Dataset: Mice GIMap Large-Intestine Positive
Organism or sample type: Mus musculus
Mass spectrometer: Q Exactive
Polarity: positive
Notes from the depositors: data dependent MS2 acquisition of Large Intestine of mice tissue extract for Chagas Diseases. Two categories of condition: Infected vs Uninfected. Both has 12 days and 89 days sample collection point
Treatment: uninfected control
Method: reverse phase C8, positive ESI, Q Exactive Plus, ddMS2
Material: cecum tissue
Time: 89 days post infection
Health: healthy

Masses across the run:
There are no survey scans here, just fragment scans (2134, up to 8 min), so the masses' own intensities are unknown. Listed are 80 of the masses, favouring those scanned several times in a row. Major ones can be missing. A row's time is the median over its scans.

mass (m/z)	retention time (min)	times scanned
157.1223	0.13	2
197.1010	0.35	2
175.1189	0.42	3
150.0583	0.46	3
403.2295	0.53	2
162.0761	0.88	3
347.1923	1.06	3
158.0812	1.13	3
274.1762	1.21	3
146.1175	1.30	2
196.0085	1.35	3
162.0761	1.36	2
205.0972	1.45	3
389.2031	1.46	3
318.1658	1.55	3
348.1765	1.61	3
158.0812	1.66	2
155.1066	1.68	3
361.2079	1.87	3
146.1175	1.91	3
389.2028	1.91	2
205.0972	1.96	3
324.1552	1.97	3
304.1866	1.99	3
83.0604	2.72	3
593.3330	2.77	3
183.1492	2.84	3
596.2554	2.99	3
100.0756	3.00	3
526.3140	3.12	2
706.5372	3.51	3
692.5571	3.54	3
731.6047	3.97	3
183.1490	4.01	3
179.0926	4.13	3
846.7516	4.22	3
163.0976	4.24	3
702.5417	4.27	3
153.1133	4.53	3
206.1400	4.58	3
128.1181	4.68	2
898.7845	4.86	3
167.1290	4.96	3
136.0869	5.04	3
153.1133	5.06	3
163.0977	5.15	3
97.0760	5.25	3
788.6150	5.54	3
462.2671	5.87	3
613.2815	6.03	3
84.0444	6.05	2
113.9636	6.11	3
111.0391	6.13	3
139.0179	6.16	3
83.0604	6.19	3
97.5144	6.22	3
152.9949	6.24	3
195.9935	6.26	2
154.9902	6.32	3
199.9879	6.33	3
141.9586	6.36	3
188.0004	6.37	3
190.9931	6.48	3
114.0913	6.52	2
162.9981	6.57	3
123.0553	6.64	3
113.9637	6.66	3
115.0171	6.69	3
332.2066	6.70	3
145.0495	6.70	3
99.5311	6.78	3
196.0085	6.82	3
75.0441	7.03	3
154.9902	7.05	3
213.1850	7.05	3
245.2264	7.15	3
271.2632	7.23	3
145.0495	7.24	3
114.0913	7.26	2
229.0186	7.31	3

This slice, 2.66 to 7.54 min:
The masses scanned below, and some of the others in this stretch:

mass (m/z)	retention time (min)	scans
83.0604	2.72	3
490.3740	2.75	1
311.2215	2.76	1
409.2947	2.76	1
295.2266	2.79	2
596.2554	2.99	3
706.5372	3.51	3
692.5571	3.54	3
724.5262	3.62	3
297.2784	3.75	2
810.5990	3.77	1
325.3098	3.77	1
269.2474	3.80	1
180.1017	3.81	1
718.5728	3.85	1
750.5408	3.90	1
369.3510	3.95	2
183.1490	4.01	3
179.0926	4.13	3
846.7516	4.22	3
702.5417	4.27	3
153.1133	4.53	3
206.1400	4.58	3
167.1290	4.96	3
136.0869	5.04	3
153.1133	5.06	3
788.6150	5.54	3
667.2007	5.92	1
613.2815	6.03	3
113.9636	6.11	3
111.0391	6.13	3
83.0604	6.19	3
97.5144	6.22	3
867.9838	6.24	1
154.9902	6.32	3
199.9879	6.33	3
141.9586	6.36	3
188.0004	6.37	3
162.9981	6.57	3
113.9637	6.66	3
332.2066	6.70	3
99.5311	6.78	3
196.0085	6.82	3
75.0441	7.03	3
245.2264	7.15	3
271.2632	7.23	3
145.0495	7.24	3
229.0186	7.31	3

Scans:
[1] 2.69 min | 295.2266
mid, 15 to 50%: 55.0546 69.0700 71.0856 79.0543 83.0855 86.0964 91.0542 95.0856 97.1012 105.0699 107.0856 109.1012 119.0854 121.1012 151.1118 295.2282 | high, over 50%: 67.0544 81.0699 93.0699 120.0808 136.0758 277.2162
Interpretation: Neutral losses: H2O to 277.2162. Small ions: 151.1118 C10H15O+, 121.1012 C9H13+, 119.0854 C9H11+, 109.1012 C8H13+, 107.0856 C8H11+, 105.0699 C8H9+, 97.1012 C7H13+, 95.0856 C7H11+, 93.0699 C7H9+, 91.0542 C7H7+, 86.0964 C5H12N+, 83.0855 C6H11+, 81.0699 C6H9+, 79.0543 C6H7+, 71.0856 C5H11+, 69.0700 C5H9+, 67.0544 C5H7+, 55.0546 C4H7+. Possible markers: 91.0542 (benzyl or tropylium), 86.0964 (leucine or isoleucine immonium). No formula scored well. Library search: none.

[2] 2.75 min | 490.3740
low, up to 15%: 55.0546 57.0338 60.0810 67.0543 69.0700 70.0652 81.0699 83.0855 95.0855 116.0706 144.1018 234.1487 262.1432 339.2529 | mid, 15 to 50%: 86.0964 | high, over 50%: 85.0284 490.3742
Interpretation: Best ion formula, uncertain: C26H52NO7+. This scan alone may not settle the call. Confidence 0.72.
Annotated peaks:
- 490.3742 C26H52NO7+ precursor
- 234.1487 C14H20NO2+
- 116.0706 C5H10NO2+
- 86.0964 C5H12N+
- 85.0284 C4H5O2+
- 70.0652 C4H8N+
- 69.0700 C5H9+
- 60.0810 C3H10N+
- 57.0338 C3H5O+

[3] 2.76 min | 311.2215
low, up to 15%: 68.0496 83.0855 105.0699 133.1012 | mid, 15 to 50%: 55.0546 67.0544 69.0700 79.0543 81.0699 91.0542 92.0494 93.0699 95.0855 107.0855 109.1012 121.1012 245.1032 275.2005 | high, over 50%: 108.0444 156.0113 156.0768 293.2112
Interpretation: Ion formula C18H31O4+; adduct and structure open. Confidence 1.00.
Annotated peaks:
- 293.2112 C18H29O3+ (H2O lost)
- 275.2005 C18H27O2+ (2 H2O lost)
- 133.1012 C10H13+ (C8H18O4 lost)
- 121.1012 C9H13+ (C9H18O4 lost)
- 109.1012 C8H13+
- 107.0855 C8H11+
- 105.0699 C8H9+
- 95.0855 C7H11+
- 93.0699 C7H9+
- 91.0542 C7H7+
- 83.0855 C6H11+
- 81.0699 C6H9+
- 79.0543 C6H7+
- 69.0700 C5H9+
- 67.0544 C5H7+
- 55.0546 C4H7+

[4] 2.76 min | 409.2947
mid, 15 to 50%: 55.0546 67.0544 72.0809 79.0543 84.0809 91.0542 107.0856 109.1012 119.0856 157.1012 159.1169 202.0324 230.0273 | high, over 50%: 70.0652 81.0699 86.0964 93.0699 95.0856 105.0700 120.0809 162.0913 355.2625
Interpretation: Neutral losses: 3 H2O to 355.2625. Small ions: 159.1169 C12H15+, 157.1012 C12H13+, 120.0809 C8H10N+, 119.0856 C9H11+, 109.1012 C8H13+, 107.0856 C8H11+, 105.0700 C8H9+, 95.0856 C7H11+, 93.0699 C7H9+, 91.0542 C7H7+, 86.0964 C5H12N+, 84.0809 C5H10N+, 81.0699 C6H9+, 79.0543 C6H7+, 72.0809 C4H10N+, 70.0652 C4H8N+, 67.0544 C5H7+, 55.0546 C4H7+. Possible markers: 120.0809 (phenylalanine immonium), 91.0542 (benzyl or tropylium), 86.0964 (leucine or isoleucine immonium). No formula scored well. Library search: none.

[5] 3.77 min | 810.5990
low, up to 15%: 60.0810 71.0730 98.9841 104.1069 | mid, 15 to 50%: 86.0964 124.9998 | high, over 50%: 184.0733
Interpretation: phosphatidylcholine; PC 38:4; C46H84NO8P; [M+H]+. Only the total of carbons and double bonds is known.
Annotated peaks:
- 184.0733 C5H15NO4P+
- 124.9998 C2H6O4P+
- 98.9841 H4O4P+
- 86.0964 C5H12N+
- 60.0810 C3H10N+

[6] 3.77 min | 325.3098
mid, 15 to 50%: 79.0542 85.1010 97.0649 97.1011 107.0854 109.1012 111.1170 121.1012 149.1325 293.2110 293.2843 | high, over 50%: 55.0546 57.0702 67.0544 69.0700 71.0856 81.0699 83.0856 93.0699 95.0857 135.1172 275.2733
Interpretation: Ion formula C21H41O2+; adduct and structure open. Confidence 0.95. Likely class: Fatty Acyls.
Annotated peaks:
- 293.2843 C20H37O+ (CH4O lost)
- 275.2733 C20H35+
- 149.1325 C11H17+
- 135.1172 C10H15+
- 121.1012 C9H13+
- 111.1170 C8H15+
- 109.1012 C8H13+
- 107.0854 C8H11+
- 97.1011 C7H13+
- 97.0649 C6H9O+
- 95.0857 C7H11+
- 93.0699 C7H9+
- 85.1010 C6H13+
- 83.0856 C6H11+
- 81.0699 C6H9+
- 79.0542 C6H7+
- 71.0856 C5H11+
- 69.0700 C5H9+
- 67.0544 C5H7+
- 57.0702 C4H9+
- 55.0546 C4H7+

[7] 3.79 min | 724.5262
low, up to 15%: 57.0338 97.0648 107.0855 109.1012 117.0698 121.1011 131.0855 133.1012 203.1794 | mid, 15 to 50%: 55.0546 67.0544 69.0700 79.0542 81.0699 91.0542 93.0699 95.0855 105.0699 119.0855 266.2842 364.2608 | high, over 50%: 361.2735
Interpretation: Ion formula C41H75NO7P+; adduct and structure open. Confidence 1.00. Likely class: Glycerophospholipids.
Annotated peaks:
- 364.2608 C18H39NO4P+
- 361.2735 C23H37O3+
- 266.2842 C18H36N+
- 203.1794 C15H23+
- 133.1012 C10H13+
- 131.0855 C10H11+
- 121.1011 C9H13+
- 119.0855 C9H11+
- 117.0698 C9H9+
- 109.1012 C8H13+
- 107.0855 C8H11+
- 105.0699 C8H9+
- 97.0648 C6H9O+
- 95.0855 C7H11+
- 93.0699 C7H9+
- 91.0542 C7H7+
- 81.0699 C6H9+
- 79.0542 C6H7+
- 69.0700 C5H9+
- 67.0544 C5H7+
- 57.0338 C3H5O+
- 55.0546 C4H7+

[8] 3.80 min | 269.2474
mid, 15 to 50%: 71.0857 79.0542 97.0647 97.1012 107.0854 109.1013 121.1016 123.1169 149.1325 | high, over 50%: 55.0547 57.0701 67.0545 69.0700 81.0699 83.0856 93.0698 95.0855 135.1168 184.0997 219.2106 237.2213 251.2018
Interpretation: Ion formula C17H33O2+; adduct and structure open. Confidence 1.00. Likely class: Fatty Acyls.
Annotated peaks:
- 237.2213 C16H29O+ (CH4O lost)
- 219.2106 C16H27+
- 135.1168 C10H15+
- 123.1169 C9H15+ (C8H18O2 lost)
- 121.1016 C9H13+
- 109.1013 C8H13+ (C9H20O2 lost)
- 107.0854 C8H11+
- 97.1012 C7H13+ (C10H20O2 lost)
- 97.0647 C6H9O+ (C11H24O lost)
- 95.0855 C7H11+ (C10H22O2 lost)
- 93.0698 C7H9+
- 83.0856 C6H11+ (C11H22O2 lost)
- 81.0699 C6H9+ (C11H24O2 lost)
- 79.0542 C6H7+
- 71.0857 C5H11+ (C12H22O2 lost)
- 69.0700 C5H9+
- 67.0545 C5H7+
- 57.0701 C4H9+
- 55.0547 C4H7+

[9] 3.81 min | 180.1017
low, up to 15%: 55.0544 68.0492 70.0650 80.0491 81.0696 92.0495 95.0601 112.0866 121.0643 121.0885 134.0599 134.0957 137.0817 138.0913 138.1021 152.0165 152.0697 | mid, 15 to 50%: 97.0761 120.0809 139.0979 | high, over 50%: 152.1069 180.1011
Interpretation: Ion formula C10H14NO2+; adduct and structure open. Confidence 1.00. Likely class: Pyridines and derivatives. May be an in-source fragment.
Annotated peaks:
- 180.1011 C10H14NO2+ precursor
- 152.1069 C9H14NO+ (CO lost)
- 152.0697 C8H10NO2+ (C2H4 lost)
- 134.0957 C9H12N+ (CH2O2 lost)
- 134.0599 C8H8NO+ (C2H6O lost)
- 120.0809 C8H10N+ (C2H4O2 lost)
- 92.0495 C6H6N+ (C4H8O2 lost)
- 70.0650 C4H8N+ (C6H6O2 lost)

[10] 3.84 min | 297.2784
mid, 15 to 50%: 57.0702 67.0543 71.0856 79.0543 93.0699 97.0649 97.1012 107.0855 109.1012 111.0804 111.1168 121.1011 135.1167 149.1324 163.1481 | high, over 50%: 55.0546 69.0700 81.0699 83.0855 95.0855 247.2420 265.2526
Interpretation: A weak lead: FA 18:1 methyl ester, C19H36O2, [M+H]+. Confidence 0.65.
Annotated peaks:
- 265.2526 C18H33O+ (CH4O lost)
- 247.2420 C18H31+
- 163.1481 C12H19+
- 149.1324 C11H17+
- 135.1167 C10H15+
- 121.1011 C9H13+
- 111.1168 C8H15+ (C11H22O2 lost)
- 111.0804 C7H11O+ (C12H26O lost)
- 109.1012 C8H13+ (C11H24O2 lost)
- 107.0855 C8H11+
- 97.1012 C7H13+
- 97.0649 C6H9O+
- 95.0855 C7H11+
- 93.0699 C7H9+
- 83.0855 C6H11+
- 81.0699 C6H9+
- 79.0543 C6H7+
- 71.0856 C5H11+
- 69.0700 C5H9+
- 67.0543 C5H7+
- 57.0702 C4H9+
- 55.0546 C4H7+

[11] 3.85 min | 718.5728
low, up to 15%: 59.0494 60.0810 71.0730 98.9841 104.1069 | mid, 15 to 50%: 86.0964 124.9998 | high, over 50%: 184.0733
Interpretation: [M+H]+ of PC O-32:1, C40H80NO7P (rule-based lipid annotation). Sum composition; the individual chains are not resolved.
Annotated peaks:
- 184.0733 C5H15NO4P+
- 124.9998 C2H6O4P+
- 86.0964 C5H12N+
- 60.0810 C3H10N+

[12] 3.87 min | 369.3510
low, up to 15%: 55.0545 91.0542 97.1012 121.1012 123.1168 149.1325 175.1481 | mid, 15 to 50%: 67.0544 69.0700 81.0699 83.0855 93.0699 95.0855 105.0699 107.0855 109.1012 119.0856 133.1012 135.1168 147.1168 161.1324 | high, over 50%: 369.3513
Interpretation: Ion formula C27H45+; adduct and structure open. Confidence 1.00. Likely class: Steroids and steroid derivatives.
Annotated peaks:
- 369.3513 C27H45+ precursor
- 175.1481 C13H19+ (C14H26 lost)
- 161.1324 C12H17+
- 149.1325 C11H17+
- 147.1168 C11H15+
- 135.1168 C10H15+
- 133.1012 C10H13+
- 123.1168 C9H15+
- 121.1012 C9H13+
- 119.0856 C9H11+
- 109.1012 C8H13+
- 107.0855 C8H11+
- 105.0699 C8H9+
- 97.1012 C7H13+
- 95.0855 C7H11+
- 93.0699 C7H9+
- 91.0542 C7H7+
- 83.0855 C6H11+
- 81.0699 C6H9+
- 69.0700 C5H9+
- 67.0544 C5H7+
- 55.0545 C4H7+

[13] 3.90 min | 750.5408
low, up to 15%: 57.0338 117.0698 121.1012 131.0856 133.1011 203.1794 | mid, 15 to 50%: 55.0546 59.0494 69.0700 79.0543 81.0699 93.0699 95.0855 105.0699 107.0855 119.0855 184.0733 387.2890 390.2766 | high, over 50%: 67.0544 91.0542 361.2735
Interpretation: Ion formula C43H77NO7P+; adduct and structure open. Confidence 0.96. Likely class: Glycerophospholipids.
Annotated peaks:
- 390.2766 C20H41NO4P+
- 387.2890 C25H39O3+
- 361.2735 C23H37O3+
- 203.1794 C15H23+
- 184.0733 C5H15NO4P+
- 133.1011 C10H13+
- 131.0856 C10H11+
- 121.1012 C9H13+
- 119.0855 C9H11+
- 117.0698 C9H9+
- 107.0855 C8H11+
- 105.0699 C8H9+
- 95.0855 C7H11+
- 93.0699 C7H9+
- 91.0542 C7H7+
- 81.0699 C6H9+
- 79.0543 C6H7+
- 69.0700 C5H9+
- 67.0544 C5H7+
- 59.0494 C3H7O+
- 57.0338 C3H5O+
- 55.0546 C4H7+

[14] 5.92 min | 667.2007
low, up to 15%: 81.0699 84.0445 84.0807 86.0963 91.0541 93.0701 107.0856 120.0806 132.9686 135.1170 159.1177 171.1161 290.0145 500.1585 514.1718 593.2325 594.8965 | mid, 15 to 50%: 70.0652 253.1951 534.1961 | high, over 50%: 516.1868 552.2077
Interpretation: Small ions: 86.0963 C5H12N+, 84.0807 C5H10N+, 70.0652 C4H8N+. Possible markers: 70.0652 (proline immonium). No formula scored well. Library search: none.

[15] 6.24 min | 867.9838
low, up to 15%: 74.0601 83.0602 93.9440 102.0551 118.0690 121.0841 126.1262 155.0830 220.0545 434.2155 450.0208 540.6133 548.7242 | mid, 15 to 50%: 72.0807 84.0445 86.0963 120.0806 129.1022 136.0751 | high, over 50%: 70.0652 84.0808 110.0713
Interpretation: Small ions: 129.1022 C6H13N2O+, 120.0806 C8H10N+, 110.0713 C5H8N3+, 102.0551 C4H8NO2+, 86.0963 C5H12N+, 84.0808 C5H10N+, 84.0445 C4H6NO+, 83.0602 C4H7N2+, 74.0601 C3H8NO+, 72.0807 C4H10N+, 70.0652 C4H8N+. Possible markers: 120.0806 (phenylalanine immonium), 110.0713 (histidine immonium), 86.0963 (leucine or isoleucine immonium). No formula scored well. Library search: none.

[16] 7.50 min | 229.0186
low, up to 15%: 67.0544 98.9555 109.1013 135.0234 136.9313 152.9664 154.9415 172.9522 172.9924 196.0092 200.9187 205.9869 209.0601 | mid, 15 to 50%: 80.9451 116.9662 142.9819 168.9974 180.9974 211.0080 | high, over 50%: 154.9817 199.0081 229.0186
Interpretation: Neutral losses: H2O to 211.0080, CH2O to 199.0081, C2H4O2 to 168.9974. No formula scored well. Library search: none.

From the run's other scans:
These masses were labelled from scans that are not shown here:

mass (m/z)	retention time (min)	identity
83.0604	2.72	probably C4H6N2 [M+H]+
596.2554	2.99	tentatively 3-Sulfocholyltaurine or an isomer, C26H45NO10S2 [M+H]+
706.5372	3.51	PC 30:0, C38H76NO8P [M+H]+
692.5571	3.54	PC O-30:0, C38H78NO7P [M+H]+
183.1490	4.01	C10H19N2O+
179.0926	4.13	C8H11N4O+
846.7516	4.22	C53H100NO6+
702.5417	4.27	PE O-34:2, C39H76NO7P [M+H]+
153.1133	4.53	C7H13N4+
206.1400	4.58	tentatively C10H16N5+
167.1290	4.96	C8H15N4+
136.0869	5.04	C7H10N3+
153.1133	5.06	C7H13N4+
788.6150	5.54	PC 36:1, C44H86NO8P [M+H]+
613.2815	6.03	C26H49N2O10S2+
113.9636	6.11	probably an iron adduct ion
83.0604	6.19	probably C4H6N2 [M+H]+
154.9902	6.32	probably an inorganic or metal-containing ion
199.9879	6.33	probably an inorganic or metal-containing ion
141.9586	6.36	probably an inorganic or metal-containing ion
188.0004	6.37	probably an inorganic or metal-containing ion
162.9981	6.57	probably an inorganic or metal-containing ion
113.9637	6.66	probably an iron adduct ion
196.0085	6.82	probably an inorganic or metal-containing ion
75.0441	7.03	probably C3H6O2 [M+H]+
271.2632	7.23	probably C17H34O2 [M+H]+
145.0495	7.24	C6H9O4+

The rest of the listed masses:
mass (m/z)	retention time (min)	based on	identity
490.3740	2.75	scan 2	tentatively C26H52NO7+
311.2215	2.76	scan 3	C18H31O4+
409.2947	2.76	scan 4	no label
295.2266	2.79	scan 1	no label
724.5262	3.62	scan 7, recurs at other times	C41H75NO7P+ (perhaps background, or a peak's tail)
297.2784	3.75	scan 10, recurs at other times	tentatively FA 18:1 methyl ester, C19H36O2 [M+H]+ (perhaps background, or a peak's tail)
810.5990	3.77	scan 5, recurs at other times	PC 38:4, C46H84NO8P [M+H]+ (perhaps background, or a peak's tail)
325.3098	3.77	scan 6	C21H41O2+
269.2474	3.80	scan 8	C17H33O2+
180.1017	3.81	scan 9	C10H14NO2+
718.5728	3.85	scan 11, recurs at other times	PC O-32:1, C40H80NO7P [M+H]+ (perhaps background, or a peak's tail)
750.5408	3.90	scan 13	C43H77NO7P+
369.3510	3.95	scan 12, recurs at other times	C27H45+ (perhaps background, or a peak's tail)
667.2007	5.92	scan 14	no label
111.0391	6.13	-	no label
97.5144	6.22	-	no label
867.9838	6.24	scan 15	no label
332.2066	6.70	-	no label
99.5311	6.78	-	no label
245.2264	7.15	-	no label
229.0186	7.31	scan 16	no label